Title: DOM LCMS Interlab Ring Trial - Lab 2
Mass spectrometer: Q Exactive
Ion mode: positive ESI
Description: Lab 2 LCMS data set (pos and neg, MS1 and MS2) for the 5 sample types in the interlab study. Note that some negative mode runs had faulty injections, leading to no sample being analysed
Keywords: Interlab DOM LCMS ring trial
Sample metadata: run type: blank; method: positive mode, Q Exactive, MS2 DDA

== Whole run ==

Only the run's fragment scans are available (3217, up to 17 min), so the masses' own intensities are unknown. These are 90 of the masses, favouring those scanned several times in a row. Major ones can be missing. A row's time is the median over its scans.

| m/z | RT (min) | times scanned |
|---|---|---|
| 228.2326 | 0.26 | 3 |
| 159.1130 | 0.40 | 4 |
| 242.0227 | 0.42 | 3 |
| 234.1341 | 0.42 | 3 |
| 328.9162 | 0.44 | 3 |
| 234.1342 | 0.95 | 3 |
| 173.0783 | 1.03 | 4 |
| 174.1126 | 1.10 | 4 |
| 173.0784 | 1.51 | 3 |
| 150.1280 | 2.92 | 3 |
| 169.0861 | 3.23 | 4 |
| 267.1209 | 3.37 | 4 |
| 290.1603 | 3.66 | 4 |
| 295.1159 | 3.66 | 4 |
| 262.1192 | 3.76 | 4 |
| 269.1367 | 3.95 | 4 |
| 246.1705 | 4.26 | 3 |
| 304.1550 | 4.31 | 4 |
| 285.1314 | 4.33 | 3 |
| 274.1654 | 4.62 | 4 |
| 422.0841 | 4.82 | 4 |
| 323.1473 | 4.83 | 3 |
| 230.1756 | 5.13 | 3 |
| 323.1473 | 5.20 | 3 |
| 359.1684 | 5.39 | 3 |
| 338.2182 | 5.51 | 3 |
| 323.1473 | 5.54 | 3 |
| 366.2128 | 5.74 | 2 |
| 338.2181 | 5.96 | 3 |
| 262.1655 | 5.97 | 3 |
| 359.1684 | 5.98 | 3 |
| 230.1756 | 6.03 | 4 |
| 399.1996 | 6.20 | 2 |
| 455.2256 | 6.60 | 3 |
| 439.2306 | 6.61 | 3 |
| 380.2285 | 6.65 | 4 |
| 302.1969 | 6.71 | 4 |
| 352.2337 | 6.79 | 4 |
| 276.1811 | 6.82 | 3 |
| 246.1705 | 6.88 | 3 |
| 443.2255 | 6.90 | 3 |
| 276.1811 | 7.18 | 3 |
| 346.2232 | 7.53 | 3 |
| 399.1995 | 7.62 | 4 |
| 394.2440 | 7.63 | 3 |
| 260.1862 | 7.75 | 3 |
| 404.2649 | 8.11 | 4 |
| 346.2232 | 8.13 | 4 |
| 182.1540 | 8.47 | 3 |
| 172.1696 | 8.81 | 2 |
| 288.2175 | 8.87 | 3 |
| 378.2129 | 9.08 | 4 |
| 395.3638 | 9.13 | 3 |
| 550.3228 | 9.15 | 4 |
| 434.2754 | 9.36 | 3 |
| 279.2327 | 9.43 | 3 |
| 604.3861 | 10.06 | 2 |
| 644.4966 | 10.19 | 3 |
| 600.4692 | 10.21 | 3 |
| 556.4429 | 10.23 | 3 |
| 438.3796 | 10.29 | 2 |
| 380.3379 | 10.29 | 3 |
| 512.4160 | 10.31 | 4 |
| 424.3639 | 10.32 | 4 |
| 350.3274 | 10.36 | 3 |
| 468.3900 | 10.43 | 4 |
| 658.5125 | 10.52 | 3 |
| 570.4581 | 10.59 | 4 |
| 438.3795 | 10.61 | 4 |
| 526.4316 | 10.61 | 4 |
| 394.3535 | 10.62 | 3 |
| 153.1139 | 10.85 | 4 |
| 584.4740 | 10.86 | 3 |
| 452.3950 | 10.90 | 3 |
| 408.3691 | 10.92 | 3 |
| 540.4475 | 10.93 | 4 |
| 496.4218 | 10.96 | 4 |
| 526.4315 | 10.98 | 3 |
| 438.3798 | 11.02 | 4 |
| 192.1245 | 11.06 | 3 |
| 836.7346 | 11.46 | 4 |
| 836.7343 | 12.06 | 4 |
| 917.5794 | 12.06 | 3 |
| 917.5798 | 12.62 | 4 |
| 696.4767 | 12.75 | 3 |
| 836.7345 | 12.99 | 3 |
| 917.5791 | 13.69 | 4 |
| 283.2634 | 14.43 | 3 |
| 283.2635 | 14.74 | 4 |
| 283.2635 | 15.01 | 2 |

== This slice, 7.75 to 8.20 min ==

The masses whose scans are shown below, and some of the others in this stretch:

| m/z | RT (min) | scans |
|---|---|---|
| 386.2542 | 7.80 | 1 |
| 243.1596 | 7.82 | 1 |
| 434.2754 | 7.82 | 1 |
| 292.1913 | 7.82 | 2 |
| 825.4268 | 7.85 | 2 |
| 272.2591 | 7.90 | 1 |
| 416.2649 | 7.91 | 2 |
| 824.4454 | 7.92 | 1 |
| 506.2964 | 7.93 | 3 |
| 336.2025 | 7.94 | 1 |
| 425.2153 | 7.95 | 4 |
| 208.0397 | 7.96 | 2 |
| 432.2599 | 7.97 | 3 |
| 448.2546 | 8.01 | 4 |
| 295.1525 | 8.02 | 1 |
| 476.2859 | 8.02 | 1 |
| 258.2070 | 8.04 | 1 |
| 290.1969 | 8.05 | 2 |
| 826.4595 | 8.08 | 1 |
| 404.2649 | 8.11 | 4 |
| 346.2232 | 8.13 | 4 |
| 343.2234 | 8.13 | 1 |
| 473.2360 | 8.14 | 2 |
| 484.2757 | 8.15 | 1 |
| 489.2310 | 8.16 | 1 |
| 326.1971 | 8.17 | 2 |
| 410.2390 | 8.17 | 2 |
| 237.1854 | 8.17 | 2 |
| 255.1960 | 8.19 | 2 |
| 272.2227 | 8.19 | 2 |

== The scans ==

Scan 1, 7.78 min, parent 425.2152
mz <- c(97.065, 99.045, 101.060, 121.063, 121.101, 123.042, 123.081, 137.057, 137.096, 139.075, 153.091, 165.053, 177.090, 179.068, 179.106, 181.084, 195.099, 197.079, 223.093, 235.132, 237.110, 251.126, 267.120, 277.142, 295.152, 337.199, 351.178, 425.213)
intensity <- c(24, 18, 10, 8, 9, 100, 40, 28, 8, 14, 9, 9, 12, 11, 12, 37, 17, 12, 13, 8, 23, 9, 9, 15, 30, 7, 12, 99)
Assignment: Ion C20H34NaO8+, likely [M+Na]+ of C20H34O8; structure open.
Peaks:
- 97.065: C6H9O+
- 99.045: C5H7O2+
- 101.060: C5H9O2+
- 121.063: C6H10NaO+
- 123.042: C5H8NaO2+
- 137.057: C6H10NaO2+
- 139.075: C8H11O2+
- 153.091: C9H13O2+
- 165.053: C7H10NaO3+
- 177.090: C9H14NaO2+
- 179.068: C8H12NaO3+
- 181.084: C8H14NaO3+
- 195.099: C9H16NaO3+
- 197.079: C8H14NaO4+
- 237.110: C11H18NaO4+
- 251.126: C12H20NaO4+
- 267.120: C12H20NaO5+
- 277.142: C14H22NaO4+
- 295.152: C14H24NaO5+
- 337.199: C17H30NaO5+ (C3H4O3 lost)
- 351.178: C17H28NaO6+ (C3H6O2 lost)
- 425.213: C20H34NaO8+ precursor

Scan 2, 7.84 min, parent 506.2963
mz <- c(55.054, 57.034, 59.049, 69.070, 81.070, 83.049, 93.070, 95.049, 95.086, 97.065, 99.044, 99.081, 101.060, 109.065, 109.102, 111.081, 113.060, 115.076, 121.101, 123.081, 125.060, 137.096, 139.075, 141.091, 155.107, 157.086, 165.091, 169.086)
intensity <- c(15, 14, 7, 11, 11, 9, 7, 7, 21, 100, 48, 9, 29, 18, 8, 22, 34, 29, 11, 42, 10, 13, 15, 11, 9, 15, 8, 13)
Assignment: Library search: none. Formula candidates: C24H44NO10+ 0.82; C28H44NO5S+ 0.11. Under C24H44NO10+: fragments: 169.086 C9H13O3+, 165.091 C10H13O2+, 157.086 C8H13O3+, 155.107 C9H15O2+, 141.091 C8H13O2+, 139.075 C8H11O2+, 125.060 C7H9O2+, 115.076 C6H11O2+, 113.060 C6H9O2+, 111.081 C7H11O+, 109.102 C8H13+, 109.065 C7H9O+, 101.060 C5H9O2+, 99.081 C6H11O+, 99.044 C5H7O2+, 97.065 C6H9O+, 95.086 C7H11+, 95.049 C6H7O+, 93.070 C7H9+, 83.049 C5H7O+, 81.070 C6H9+, 69.070 C5H9+, 59.049 C3H7O+, 57.034 C3H5O+, 55.054 C4H7+.

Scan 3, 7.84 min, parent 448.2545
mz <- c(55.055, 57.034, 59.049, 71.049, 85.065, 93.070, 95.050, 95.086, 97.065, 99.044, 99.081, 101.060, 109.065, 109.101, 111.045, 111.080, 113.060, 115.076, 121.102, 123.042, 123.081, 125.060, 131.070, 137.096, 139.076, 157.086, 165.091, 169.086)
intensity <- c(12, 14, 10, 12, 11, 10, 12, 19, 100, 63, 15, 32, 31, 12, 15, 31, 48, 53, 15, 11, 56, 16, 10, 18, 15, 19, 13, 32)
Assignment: Tentative composition C21H38NO9+. Another ion of the same compound would help confirm this.
Peaks:
- 55.055: C4H7+
- 57.034: C3H5O+
- 59.049: C3H7O+
- 71.049: C4H7O+
- 85.065: C5H9O+
- 93.070: C7H9+
- 95.050: C6H7O+
- 95.086: C7H11+
- 97.065: C6H9O+
- 99.044: C5H7O2+
- 99.081: C6H11O+
- 101.060: C5H9O2+
- 109.065: C7H9O+
- 109.101: C8H13+
- 111.045: C6H7O2+
- 111.080: C7H11O+
- 113.060: C6H9O2+
- 115.076: C6H11O2+
- 125.060: C7H9O2+
- 131.070: C6H11O3+
- 139.076: C8H11O2+
- 157.086: C8H13O3+
- 165.091: C10H13O2+
- 169.086: C9H13O3+

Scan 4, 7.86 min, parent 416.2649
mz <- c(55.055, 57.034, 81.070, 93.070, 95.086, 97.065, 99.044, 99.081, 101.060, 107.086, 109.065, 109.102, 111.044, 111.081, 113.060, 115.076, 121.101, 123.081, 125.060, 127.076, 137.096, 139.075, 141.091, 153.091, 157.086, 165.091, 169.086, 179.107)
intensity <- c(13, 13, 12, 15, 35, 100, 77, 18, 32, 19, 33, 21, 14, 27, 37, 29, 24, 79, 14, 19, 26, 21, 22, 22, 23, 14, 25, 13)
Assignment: Ion C21H38NO7+, likely [M+NH4]+ of C21H34O7; structure open.
Peaks:
- 55.055: C4H7+
- 57.034: C3H5O+
- 81.070: C6H9+
- 93.070: C7H9+
- 95.086: C7H11+
- 97.065: C6H9O+
- 99.044: C5H7O2+
- 99.081: C6H11O+
- 101.060: C5H9O2+
- 107.086: C8H11+
- 109.065: C7H9O+
- 109.102: C8H13+
- 111.044: C6H7O2+
- 111.081: C7H11O+
- 113.060: C6H9O2+
- 115.076: C6H11O2+
- 125.060: C7H9O2+
- 127.076: C7H11O2+
- 139.075: C8H11O2+
- 141.091: C8H13O2+
- 153.091: C9H13O2+
- 157.086: C8H13O3+
- 165.091: C10H13O2+
- 169.086: C9H13O3+
- 179.107: C11H15O2+

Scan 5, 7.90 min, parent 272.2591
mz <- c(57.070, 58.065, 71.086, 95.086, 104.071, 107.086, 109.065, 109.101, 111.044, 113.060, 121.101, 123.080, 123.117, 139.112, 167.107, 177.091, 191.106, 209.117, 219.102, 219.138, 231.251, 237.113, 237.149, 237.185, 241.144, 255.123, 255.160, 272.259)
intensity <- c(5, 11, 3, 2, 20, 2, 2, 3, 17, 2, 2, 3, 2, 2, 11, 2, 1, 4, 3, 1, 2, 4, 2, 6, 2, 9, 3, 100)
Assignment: Ion C16H34NO2+, likely [M+H]+ of C16H33NO2; structure open.

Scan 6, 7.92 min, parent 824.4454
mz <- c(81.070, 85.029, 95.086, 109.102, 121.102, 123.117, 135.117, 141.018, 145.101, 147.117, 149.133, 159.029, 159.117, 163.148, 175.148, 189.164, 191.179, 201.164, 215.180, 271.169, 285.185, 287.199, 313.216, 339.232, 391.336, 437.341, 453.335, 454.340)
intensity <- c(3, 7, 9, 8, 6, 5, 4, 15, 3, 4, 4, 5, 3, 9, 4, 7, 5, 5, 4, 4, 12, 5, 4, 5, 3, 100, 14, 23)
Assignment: Composition C42H66NO15+; not identified further.
Peaks:
- 85.029: C4H5O2+
- 95.086: C7H11+
- 109.102: C8H13+
- 123.117: C9H15+
- 141.018: C6H5O4+
- 147.117: C11H15+
- 149.133: C11H17+
- 159.029: C6H7O5+
- 163.148: C12H19+
- 175.148: C13H19+
- 189.164: C14H21+
- 191.179: C14H23+
- 201.164: C15H21+
- 271.169: C18H23O2+
- 285.185: C19H25O2+
- 313.216: C21H29O2+
- 339.232: C23H31O2+
- 437.341: C30H45O2+
- 453.335: C30H45O3+
- 454.340: C22H48NO8+

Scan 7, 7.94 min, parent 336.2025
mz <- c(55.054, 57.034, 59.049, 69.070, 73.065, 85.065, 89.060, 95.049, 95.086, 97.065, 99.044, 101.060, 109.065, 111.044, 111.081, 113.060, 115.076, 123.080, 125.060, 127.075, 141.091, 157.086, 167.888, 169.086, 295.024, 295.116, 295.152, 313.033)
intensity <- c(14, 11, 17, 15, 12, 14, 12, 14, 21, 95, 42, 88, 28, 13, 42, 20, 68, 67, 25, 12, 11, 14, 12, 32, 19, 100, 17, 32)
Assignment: Ion C15H30NO7+, likely [M+NH4]+ of C15H26O7; structure open.
Peaks:
- 55.054: C4H7+
- 57.034: C3H5O+
- 59.049: C3H7O+
- 69.070: C5H9+
- 73.065: C4H9O+
- 85.065: C5H9O+
- 89.060: C4H9O2+
- 95.049: C6H7O+
- 95.086: C7H11+
- 97.065: C6H9O+
- 99.044: C5H7O2+
- 101.060: C5H9O2+
- 109.065: C7H9O+
- 111.044: C6H7O2+
- 111.081: C7H11O+
- 113.060: C6H9O2+
- 115.076: C6H11O2+
- 125.060: C7H9O2+
- 127.075: C7H11O2+
- 141.091: C8H13O2+
- 157.086: C8H13O3+
- 169.086: C9H13O3+

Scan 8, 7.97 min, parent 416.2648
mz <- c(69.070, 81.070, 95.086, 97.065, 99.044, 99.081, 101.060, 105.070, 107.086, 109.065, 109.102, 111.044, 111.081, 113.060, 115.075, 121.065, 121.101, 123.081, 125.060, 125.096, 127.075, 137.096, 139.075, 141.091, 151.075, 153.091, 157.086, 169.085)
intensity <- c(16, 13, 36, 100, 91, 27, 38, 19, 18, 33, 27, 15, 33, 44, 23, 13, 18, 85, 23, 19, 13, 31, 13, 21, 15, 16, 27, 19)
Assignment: Ion C21H38NO7+, likely [M+NH4]+ of C21H34O7; structure open.
Peaks:
- 69.070: C5H9+
- 81.070: C6H9+
- 95.086: C7H11+
- 97.065: C6H9O+
- 99.044: C5H7O2+
- 99.081: C6H11O+
- 101.060: C5H9O2+
- 105.070: C8H9+
- 107.086: C8H11+
- 109.065: C7H9O+
- 109.102: C8H13+
- 111.044: C6H7O2+
- 111.081: C7H11O+
- 113.060: C6H9O2+
- 115.075: C6H11O2+
- 121.065: C8H9O+
- 125.060: C7H9O2+
- 125.096: C8H13O+
- 127.075: C7H11O2+
- 139.075: C8H11O2+
- 141.091: C8H13O2+
- 151.075: C9H11O2+
- 153.091: C9H13O2+
- 157.086: C8H13O3+
- 169.085: C9H13O3+

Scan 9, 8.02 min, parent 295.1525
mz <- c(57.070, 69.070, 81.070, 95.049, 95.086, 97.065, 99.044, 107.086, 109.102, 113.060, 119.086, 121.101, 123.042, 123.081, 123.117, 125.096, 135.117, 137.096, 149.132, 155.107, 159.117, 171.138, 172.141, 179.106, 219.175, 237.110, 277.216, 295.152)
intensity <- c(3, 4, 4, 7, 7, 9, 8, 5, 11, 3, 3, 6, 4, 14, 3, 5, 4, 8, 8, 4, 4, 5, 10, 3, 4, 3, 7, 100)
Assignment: Ion C14H24NaO5+, likely [M+Na]+ of C14H24O5; structure open. Another ion of the same compound would help confirm this.
Peaks:
- 57.070: C4H9+
- 69.070: C5H9+
- 81.070: C6H9+
- 95.049: C6H7O+
- 95.086: C7H11+
- 97.065: C6H9O+
- 99.044: C5H7O2+
- 107.086: C8H11+
- 109.102: C8H13+
- 113.060: C6H9O2+
- 119.086: C9H11+
- 123.042: C5H8NaO2+
- 123.117: C9H15+
- 125.096: C8H13O+
- 135.117: C10H15+
- 149.132: C11H17+
- 155.107: C9H15O2+
- 159.117: C12H15+
- 171.138: C10H19O2+
- 179.106: C11H15O2+
- 237.110: C11H18NaO4+ (C3H6O lost)
- 295.152: C14H24NaO5+ precursor

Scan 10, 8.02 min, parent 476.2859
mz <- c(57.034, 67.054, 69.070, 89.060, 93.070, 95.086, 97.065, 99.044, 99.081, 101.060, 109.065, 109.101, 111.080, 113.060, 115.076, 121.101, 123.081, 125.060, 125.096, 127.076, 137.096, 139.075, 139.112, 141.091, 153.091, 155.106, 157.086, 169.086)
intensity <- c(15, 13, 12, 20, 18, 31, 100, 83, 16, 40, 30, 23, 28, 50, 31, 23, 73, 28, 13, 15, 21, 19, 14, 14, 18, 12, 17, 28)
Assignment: Tentative composition C23H42NO9+.
Peaks:
- 57.034: C3H5O+
- 67.054: C5H7+
- 69.070: C5H9+
- 89.060: C4H9O2+
- 93.070: C7H9+
- 95.086: C7H11+
- 97.065: C6H9O+
- 99.044: C5H7O2+
- 99.081: C6H11O+
- 101.060: C5H9O2+
- 109.065: C7H9O+
- 109.101: C8H13+
- 111.080: C7H11O+
- 113.060: C6H9O2+
- 115.076: C6H11O2+
- 125.060: C7H9O2+
- 125.096: C8H13O+
- 127.076: C7H11O2+
- 139.075: C8H11O2+
- 139.112: C9H15O+
- 141.091: C8H13O2+
- 153.091: C9H13O2+
- 155.106: C9H15O2+
- 157.086: C8H13O3+
- 169.086: C9H13O3+

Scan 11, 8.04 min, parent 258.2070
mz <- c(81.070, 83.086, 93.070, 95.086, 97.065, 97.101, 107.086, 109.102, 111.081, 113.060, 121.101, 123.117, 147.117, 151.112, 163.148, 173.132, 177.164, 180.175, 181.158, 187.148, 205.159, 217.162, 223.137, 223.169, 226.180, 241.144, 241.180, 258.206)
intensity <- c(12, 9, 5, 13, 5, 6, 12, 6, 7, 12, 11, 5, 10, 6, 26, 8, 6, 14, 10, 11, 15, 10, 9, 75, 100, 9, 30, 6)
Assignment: Composition C14H28NO3+; not identified further.
Peaks:
- 81.070: C6H9+
- 83.086: C6H11+
- 93.070: C7H9+
- 95.086: C7H11+
- 97.065: C6H9O+
- 97.101: C7H13+
- 107.086: C8H11+
- 109.102: C8H13+
- 111.081: C7H11O+
- 113.060: C6H9O2+
- 123.117: C9H15+
- 147.117: C11H15+
- 163.148: C12H19+
- 173.132: C13H17+
- 177.164: C13H21+
- 180.175: C12H22N+ (C2H6O3 lost)
- 181.158: C12H21O+ (C2H7NO2 lost)
- 187.148: C14H19+
- 205.159: C14H21O+ (2 H2O + NH3 lost)
- 223.169: C14H23O2+ (H2O + NH3 lost)
- 226.180: C13H24NO2+ (CH4O lost)
- 241.180: C14H25O3+ (NH3 lost)
- 258.206: C14H28NO3+ precursor

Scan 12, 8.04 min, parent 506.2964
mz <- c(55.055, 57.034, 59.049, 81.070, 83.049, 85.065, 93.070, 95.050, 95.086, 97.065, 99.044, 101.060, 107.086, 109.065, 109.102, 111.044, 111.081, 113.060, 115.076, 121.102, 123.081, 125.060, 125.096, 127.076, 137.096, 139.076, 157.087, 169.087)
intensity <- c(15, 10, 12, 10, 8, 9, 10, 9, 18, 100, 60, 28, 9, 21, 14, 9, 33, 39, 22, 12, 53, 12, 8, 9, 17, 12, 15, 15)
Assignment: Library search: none. Formula candidates: C24H44NO10+ 0.83; C28H44NO5S+ 0.09. Top candidate: [M+NH4]+ of C24H40O10. Under C24H44NO10+: assigned product ions: 169.087 C9H13O3+, 157.087 C8H13O3+, 139.076 C8H11O2+, 127.076 C7H11O2+, 125.096 C8H13O+, 125.060 C7H9O2+, 115.076 C6H11O2+, 113.060 C6H9O2+, 111.081 C7H11O+, 111.044 C6H7O2+, 109.102 C8H13+, 109.065 C7H9O+, 107.086 C8H11+, 101.060 C5H9O2+, 99.044 C5H7O2+, 97.065 C6H9O+, 95.086 C7H11+, 95.050 C6H7O+, 93.070 C7H9+, 85.065 C5H9O+, 83.049 C5H7O+, 81.070 C6H9+, 59.049 C3H7O+, 57.034 C3H5O+, 55.055 C4H7+.

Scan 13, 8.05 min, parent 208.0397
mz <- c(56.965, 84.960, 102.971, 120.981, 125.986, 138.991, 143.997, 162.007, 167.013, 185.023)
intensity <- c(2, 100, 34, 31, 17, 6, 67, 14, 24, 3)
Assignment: Reads as calcium adduct ion (CaC7H10N3O2+).

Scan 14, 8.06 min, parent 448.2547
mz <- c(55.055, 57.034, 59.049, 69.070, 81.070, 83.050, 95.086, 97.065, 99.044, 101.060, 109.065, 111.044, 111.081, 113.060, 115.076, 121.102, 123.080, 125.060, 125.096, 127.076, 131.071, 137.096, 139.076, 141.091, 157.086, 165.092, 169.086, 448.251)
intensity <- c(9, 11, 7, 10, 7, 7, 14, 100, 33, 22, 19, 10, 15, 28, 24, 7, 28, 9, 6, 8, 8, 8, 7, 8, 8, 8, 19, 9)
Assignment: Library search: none. Formula candidates: C21H38NO9+ 0.86. Top candidate: [M+NH4]+ of C21H34O9. Under C21H38NO9+: assigned product ions: 169.086 C9H13O3+, 165.092 C10H13O2+, 157.086 C8H13O3+, 141.091 C8H13O2+, 139.076 C8H11O2+, 131.071 C6H11O3+, 127.076 C7H11O2+, 125.096 C8H13O+, 125.060 C7H9O2+, 115.076 C6H11O2+, 113.060 C6H9O2+, 111.081 C7H11O+, 111.044 C6H7O2+, 109.065 C7H9O+, 101.060 C5H9O2+, 99.044 C5H7O2+, 97.065 C6H9O+, 95.086 C7H11+, 83.050 C5H7O+, 81.070 C6H9+, 69.070 C5H9+, 59.049 C3H7O+, 57.034 C3H5O+, 55.055 C4H7+.

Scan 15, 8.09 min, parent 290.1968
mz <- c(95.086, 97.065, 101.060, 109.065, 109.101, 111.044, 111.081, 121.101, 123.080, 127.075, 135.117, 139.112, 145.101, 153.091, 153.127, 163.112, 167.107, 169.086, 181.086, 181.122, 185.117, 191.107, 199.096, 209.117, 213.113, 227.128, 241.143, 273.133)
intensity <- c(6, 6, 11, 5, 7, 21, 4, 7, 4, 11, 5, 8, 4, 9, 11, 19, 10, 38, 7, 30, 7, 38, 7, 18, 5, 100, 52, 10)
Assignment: Ion C14H28NO5+, likely [M+NH4]+ of C14H24O5; structure open.
Peaks:
- 95.086: C7H11+
- 97.065: C6H9O+
- 101.060: C5H9O2+
- 109.065: C7H9O+
- 109.101: C8H13+
- 111.044: C6H7O2+
- 111.081: C7H11O+
- 127.075: C7H11O2+
- 135.117: C10H15+
- 139.112: C9H15O+
- 145.101: C11H13+
- 153.091: C9H13O2+
- 153.127: C10H17O+
- 163.112: C11H15O+
- 181.122: C11H17O2+
- 185.117: C10H17O3+
- 191.107: C12H15O2+
- 209.117: C12H17O3+
- 213.113: C11H17O4+
- 227.128: C12H19O4+
- 241.143: C13H21O4+

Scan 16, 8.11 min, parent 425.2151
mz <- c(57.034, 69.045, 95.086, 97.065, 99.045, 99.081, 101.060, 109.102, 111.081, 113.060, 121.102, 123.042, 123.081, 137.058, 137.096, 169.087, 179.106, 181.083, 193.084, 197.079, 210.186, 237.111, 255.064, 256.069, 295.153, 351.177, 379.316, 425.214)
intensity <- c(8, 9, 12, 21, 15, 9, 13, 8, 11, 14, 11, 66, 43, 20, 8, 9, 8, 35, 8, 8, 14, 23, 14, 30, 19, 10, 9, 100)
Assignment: Tentative composition C20H34NaO8+.
Possible structures for C20H34O8 [M+Na]+ (probability):
- Botcinolide, CCCCC(O)C=CC(=O)OC1C(C)OC(=O)C(C)C(O)C(C)(O)C(O)C1C, p=0.18
- other, p=0.82
Peaks:
- 57.034: C3H5O+
- 95.086: C7H11+
- 97.065: C6H9O+
- 99.045: C5H7O2+
- 99.081: C6H11O+
- 101.060: C5H9O2+
- 109.102: C8H13+
- 111.081: C7H11O+
- 113.060: C6H9O2+
- 123.042: C5H8NaO2+
- 137.058: C6H10NaO2+
- 169.087: C9H13O3+
- 179.106: C11H15O2+
- 181.083: C8H14NaO3+
- 193.084: C9H14NaO3+
- 197.079: C8H14NaO4+
- 237.111: C11H18NaO4+
- 351.177: C17H28NaO6+ (C3H6O2 lost)
- 425.214: C20H34NaO8+ precursor

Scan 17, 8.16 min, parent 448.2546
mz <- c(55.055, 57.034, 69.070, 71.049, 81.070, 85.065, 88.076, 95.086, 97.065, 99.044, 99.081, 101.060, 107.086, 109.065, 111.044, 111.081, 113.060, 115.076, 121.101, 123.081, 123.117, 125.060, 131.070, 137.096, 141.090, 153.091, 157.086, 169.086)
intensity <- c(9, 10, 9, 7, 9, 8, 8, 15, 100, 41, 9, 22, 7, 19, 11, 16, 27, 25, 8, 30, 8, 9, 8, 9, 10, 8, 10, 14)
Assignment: Tentative composition C21H38NO9+. Another ion of the same compound would help confirm this.
Peaks:
- 55.055: C4H7+
- 57.034: C3H5O+
- 69.070: C5H9+
- 71.049: C4H7O+
- 81.070: C6H9+
- 85.065: C5H9O+
- 88.076: C4H10NO+
- 95.086: C7H11+
- 97.065: C6H9O+
- 99.044: C5H7O2+
- 99.081: C6H11O+
- 101.060: C5H9O2+
- 107.086: C8H11+
- 109.065: C7H9O+
- 111.044: C6H7O2+
- 111.081: C7H11O+
- 113.060: C6H9O2+
- 115.076: C6H11O2+
- 123.117: C9H15+
- 125.060: C7H9O2+
- 131.070: C6H11O3+
- 141.090: C8H13O2+
- 153.091: C9H13O2+
- 157.086: C8H13O3+
- 169.086: C9H13O3+

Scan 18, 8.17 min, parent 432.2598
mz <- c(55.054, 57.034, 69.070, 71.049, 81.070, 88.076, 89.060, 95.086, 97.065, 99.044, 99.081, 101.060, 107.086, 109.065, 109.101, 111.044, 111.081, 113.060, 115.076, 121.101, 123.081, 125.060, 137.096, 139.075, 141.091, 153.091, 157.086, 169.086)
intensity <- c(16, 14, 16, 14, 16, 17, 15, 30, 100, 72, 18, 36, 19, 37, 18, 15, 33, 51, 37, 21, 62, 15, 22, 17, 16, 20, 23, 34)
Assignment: Ion C21H38NO8+, likely [M+NH4]+ of C21H34O8; structure open.
Peaks:
- 55.054: C4H7+
- 57.034: C3H5O+
- 69.070: C5H9+
- 71.049: C4H7O+
- 81.070: C6H9+
- 89.060: C4H9O2+
- 95.086: C7H11+
- 97.065: C6H9O+
- 99.044: C5H7O2+
- 99.081: C6H11O+
- 101.060: C5H9O2+
- 107.086: C8H11+
- 109.065: C7H9O+
- 109.101: C8H13+
- 111.044: C6H7O2+
- 111.081: C7H11O+
- 113.060: C6H9O2+
- 115.076: C6H11O2+
- 125.060: C7H9O2+
- 139.075: C8H11O2+
- 141.091: C8H13O2+
- 153.091: C9H13O2+
- 157.086: C8H13O3+
- 169.086: C9H13O3+

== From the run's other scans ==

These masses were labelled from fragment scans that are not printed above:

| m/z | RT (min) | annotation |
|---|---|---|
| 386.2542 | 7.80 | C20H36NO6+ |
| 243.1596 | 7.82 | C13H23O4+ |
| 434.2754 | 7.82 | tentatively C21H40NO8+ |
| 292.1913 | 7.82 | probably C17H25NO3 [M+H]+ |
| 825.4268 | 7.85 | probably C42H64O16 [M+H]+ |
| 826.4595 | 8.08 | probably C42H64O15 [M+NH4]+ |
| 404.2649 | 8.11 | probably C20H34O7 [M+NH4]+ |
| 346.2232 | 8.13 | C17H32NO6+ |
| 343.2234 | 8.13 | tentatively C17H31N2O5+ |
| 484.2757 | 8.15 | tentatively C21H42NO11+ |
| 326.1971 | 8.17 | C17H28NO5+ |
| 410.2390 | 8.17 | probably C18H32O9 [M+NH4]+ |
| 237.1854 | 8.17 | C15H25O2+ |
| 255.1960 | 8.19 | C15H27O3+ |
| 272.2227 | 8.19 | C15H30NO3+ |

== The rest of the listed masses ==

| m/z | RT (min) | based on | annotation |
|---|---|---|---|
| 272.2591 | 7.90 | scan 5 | probably C16H33NO2 [M+H]+ |
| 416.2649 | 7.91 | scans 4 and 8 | probably C21H34O7 [M+NH4]+ |
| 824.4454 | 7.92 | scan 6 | C42H66NO15+ |
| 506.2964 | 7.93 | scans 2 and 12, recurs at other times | unknown (perhaps background, or a peak's tail) |
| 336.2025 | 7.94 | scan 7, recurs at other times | probably C15H26O7 [M+NH4]+ (perhaps background, or a peak's tail) |
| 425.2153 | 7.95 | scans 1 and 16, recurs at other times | probably C20H34O8 [M+Na]+ (perhaps background, or a peak's tail) |
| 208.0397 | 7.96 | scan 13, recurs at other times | probably a calcium adduct ion (perhaps background, or a peak's tail) |
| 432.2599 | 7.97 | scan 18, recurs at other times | probably C21H34O8 [M+NH4]+ (perhaps background, or a peak's tail) |
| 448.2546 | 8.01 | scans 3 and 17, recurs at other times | tentatively C21H38NO9+ (perhaps background, or a peak's tail) |
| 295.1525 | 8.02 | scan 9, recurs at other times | probably C14H24O5 [M+Na]+ (perhaps background, or a peak's tail) |
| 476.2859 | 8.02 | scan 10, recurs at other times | tentatively C23H42NO9+ (perhaps background, or a peak's tail) |
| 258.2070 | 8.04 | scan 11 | C14H28NO3+ |
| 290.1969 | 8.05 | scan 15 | probably C14H24O5 [M+NH4]+ |
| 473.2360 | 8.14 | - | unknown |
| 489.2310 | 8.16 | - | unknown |